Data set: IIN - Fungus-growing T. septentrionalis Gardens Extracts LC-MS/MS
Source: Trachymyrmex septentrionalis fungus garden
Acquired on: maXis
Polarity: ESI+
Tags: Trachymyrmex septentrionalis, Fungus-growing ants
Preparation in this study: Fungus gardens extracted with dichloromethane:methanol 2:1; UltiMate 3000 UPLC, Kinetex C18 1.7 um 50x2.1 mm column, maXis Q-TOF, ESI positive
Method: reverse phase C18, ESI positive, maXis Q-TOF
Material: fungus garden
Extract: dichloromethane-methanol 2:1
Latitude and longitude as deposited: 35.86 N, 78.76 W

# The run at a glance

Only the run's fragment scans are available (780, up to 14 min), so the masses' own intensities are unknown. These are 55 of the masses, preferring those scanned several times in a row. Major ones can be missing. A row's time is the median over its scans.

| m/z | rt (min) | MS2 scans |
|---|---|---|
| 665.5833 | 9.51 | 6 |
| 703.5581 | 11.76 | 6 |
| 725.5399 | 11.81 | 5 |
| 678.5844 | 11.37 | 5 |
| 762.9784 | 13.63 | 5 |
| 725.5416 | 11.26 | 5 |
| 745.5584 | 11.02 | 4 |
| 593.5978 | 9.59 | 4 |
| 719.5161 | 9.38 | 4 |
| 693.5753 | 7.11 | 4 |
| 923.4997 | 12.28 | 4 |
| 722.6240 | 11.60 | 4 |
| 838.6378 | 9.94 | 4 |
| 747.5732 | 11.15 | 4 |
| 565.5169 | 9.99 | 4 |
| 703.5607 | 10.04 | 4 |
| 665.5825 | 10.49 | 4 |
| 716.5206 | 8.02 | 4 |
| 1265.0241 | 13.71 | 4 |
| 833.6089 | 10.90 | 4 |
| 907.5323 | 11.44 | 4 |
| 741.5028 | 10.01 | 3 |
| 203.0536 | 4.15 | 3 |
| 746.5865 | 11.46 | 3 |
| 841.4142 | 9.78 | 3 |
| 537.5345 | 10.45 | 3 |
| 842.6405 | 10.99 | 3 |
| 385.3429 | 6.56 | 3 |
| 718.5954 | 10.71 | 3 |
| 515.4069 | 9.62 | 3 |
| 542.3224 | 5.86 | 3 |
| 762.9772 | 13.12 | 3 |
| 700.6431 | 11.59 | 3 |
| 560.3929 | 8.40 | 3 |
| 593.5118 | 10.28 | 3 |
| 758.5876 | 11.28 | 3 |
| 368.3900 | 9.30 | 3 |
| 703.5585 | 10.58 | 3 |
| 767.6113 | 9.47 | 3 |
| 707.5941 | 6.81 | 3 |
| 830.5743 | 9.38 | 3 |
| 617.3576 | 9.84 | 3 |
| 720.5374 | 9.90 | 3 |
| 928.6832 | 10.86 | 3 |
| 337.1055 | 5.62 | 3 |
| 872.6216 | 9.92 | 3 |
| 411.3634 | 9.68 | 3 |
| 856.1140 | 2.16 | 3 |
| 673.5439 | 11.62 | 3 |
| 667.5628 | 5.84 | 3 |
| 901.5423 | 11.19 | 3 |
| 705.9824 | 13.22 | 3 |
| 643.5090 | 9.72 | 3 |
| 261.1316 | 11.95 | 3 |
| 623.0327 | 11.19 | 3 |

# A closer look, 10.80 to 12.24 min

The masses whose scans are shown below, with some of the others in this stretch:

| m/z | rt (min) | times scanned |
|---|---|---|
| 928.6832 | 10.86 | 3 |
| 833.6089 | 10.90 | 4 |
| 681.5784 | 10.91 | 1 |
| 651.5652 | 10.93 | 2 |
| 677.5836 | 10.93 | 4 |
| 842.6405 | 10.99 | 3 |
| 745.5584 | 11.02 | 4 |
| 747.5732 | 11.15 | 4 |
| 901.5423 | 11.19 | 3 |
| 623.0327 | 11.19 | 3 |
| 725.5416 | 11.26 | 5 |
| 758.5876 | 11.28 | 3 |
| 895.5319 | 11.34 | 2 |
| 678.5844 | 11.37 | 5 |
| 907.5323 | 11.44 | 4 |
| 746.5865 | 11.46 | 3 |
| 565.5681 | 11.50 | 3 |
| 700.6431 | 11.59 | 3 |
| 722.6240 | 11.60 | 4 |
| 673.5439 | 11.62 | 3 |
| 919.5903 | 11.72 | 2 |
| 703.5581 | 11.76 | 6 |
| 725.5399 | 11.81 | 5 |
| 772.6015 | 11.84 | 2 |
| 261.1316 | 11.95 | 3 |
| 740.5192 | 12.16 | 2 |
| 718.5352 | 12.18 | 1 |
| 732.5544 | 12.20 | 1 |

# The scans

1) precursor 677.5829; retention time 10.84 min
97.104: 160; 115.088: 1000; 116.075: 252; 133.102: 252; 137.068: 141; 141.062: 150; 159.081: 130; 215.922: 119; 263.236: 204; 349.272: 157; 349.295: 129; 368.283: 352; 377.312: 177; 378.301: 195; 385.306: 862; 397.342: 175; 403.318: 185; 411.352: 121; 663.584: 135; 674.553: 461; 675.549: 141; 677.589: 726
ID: Low-mass fragments fit 133.102 C10H13+.

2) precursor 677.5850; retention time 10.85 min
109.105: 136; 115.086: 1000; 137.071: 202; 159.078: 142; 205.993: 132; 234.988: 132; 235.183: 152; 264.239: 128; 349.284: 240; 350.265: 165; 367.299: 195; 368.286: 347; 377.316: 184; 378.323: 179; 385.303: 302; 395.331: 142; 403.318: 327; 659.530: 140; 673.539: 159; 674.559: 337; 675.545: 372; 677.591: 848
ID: Low-mass fragments fit 115.086 C5H11N2O+.

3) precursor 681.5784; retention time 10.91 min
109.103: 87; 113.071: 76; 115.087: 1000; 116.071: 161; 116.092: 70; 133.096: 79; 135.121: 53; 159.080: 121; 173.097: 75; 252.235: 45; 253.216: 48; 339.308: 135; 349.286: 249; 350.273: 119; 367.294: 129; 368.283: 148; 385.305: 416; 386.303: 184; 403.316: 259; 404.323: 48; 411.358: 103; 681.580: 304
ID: Assigned ions: 385.305 C21H41N2O4+, 115.087 C5H11N2O+. Tentative composition C40H77N2O6+.
Structure candidates for C40H76N2O6 [M+H]+, most likely first: CCCCCCCCCCCCCC(CC(=O)NC(CCCN)C(=O)O)OC(=O)C(O)CCCCCCCCC1CC1CCCCCC 0.29 | CCCCCCCCCCCCCC(CC(=O)NC(CCCN)C(=O)O)OC(=O)CC(O)CCCCCCCC1CC1CCCCCC 0.07 | something else 0.64

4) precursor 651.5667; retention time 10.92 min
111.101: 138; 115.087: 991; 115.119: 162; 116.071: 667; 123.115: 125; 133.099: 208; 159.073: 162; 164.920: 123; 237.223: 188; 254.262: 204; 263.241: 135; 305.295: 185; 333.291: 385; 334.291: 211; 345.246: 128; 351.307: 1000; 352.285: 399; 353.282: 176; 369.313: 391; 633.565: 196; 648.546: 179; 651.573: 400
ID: Assigned ions: 351.307 C26H39+, 116.071 C5H10NO2+, 115.087 C5H11N2O+. Tentative composition C39H75N2O5+.
Structure candidates for C39H74N2O5 [M+H]+, most likely first: CCCCCCCCC=CCCCCCCCC(=O)OC(CCCCCCCC)CCCCCCC(=O)NC(CCCN)C(=O)O 0.20 | something else 0.80

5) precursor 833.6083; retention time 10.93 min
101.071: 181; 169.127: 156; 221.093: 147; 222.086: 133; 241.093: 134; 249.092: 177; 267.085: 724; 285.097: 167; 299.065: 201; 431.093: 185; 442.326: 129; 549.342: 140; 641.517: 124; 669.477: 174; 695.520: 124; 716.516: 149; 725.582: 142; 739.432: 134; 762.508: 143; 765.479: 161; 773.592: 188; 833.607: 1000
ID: Neutral losses: C2H4O2 to 773.592. Low-mass fragments fit 101.071 C4H9N2O+.

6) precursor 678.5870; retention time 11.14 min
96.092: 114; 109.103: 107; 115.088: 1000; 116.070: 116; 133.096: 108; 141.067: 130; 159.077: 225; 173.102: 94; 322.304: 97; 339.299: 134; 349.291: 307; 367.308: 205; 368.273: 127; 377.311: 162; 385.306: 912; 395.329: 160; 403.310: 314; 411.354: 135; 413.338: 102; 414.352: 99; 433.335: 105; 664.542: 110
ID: Low-mass fragments fit 173.102 C6H13N4O2+, 133.096 C5H13N2O2+, 116.070 C5H10NO2+.

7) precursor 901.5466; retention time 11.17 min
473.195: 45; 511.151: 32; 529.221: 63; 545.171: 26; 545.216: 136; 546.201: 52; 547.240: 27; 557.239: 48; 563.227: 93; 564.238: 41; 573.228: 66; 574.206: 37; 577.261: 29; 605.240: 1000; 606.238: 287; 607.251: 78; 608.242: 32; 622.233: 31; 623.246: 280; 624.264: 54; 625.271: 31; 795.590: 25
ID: C55H73N4O7+; most likely C55H72N4O7 as [M+H]+. No structure assigned. Class: Tetrapyrroles and derivatives. This scan alone may not settle the call.
Structure candidates for C55H72N4O7 [M+H]+, most likely first: C=Cc1c(C)c2cc3nc(c4c5[nH]c(cc6nc(cc1[nH]2)C(C=O)=C6CC)c(C)c5C(=O)C4(O)C(=O)OC)C(CCC(=O)OCC=C(C)CCCC(C)CCCC(C)CCCC(C)C)C3C 0.37 | something else 0.63

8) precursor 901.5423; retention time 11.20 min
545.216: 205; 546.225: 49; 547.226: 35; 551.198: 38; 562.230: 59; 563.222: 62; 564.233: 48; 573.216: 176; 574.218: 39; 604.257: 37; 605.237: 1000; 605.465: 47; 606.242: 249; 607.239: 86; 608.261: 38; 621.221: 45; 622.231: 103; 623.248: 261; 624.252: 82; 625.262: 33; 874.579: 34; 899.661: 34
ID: C55H73N4O7+; most likely C55H72N4O7 as [M+H]+. No structure assigned. Class: Tetrapyrroles and derivatives.
Structure candidates for C55H72N4O7 [M+H]+, most likely first: C=Cc1c(C)c2cc3nc(c4c5[nH]c(cc6nc(cc1[nH]2)C(C=O)=C6CC)c(C)c5C(=O)C4(O)C(=O)OC)C(CCC(=O)OCC=C(C)CCCC(C)CCCC(C)CCCC(C)C)C3C 0.52 | something else 0.48

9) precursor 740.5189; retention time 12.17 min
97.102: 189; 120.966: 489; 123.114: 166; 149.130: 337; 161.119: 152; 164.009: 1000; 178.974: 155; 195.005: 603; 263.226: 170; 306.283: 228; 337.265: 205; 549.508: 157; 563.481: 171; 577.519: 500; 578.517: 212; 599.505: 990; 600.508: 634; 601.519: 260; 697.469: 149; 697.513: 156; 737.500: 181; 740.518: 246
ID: Ion formula C39H76NNaO8P+; adduct and structure open. Class: Glycerophospholipids. Another ion of the same compound would help confirm this.

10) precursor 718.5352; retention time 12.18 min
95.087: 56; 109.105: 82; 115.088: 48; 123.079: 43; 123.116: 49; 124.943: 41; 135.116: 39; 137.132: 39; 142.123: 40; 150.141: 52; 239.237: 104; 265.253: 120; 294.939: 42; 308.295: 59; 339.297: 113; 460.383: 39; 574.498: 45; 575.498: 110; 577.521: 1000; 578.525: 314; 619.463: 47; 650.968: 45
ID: Assigned product ions: 577.521 C37H69O4+, 308.295 C20H38NO+, 265.253 C18H33O+, 239.237 C16H31O+. PE 34:1, C39H76NO8P, [M+H]+; phosphatidylethanolamine by its class-specific fragments.

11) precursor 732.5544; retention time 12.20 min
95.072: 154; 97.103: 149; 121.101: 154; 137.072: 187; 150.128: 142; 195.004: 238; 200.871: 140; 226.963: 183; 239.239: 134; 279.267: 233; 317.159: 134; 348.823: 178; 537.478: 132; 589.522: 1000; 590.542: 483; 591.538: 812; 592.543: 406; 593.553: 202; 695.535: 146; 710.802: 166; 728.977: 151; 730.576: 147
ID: Assigned product ions: 591.538 C38H71O4+, 589.522 C38H69O4+, 195.004 C5H8O6P+. [M+H]+ of PE 35:1, C40H78NO8P (rule-based lipid annotation).

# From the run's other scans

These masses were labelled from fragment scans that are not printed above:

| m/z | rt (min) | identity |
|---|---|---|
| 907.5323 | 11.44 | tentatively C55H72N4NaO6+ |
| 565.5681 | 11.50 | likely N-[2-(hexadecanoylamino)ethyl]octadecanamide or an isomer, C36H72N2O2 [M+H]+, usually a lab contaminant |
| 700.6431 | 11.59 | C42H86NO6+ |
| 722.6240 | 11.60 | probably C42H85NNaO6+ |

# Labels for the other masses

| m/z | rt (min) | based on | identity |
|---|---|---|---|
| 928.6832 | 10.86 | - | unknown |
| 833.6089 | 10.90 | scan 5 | unknown |
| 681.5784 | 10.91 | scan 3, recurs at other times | tentatively C40H77N2O6+ (perhaps background, or a peak's tail) |
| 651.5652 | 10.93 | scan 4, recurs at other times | tentatively C39H75N2O5+ (perhaps background, or a peak's tail) |
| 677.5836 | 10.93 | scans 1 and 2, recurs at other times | unknown (perhaps background, or a peak's tail) |
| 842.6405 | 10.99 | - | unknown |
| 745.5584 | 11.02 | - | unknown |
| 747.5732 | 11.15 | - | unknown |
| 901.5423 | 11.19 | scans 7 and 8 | probably C55H72N4O7 [M+H]+ |
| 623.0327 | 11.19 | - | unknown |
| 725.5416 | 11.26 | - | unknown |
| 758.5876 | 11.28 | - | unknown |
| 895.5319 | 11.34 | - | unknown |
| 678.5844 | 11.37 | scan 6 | unknown |
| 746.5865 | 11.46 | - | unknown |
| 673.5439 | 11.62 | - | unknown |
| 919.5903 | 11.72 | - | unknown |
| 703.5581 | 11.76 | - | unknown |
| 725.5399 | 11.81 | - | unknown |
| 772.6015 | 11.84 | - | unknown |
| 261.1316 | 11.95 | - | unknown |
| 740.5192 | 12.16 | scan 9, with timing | probably [M+Na]+ of the molecule that gives 718.5352 (PE 34:1) |
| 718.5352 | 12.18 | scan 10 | PE 34:1, C39H76NO8P [M+H]+ |
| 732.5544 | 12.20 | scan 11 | PE 35:1, C40H78NO8P [M+H]+ |

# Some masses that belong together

- At 12.18 min, 2 masses probably come from one molecule, PE 34:1 (C39H76NO8P): 718.5352 [M+H]+ and 740.5192 [M+Na]+.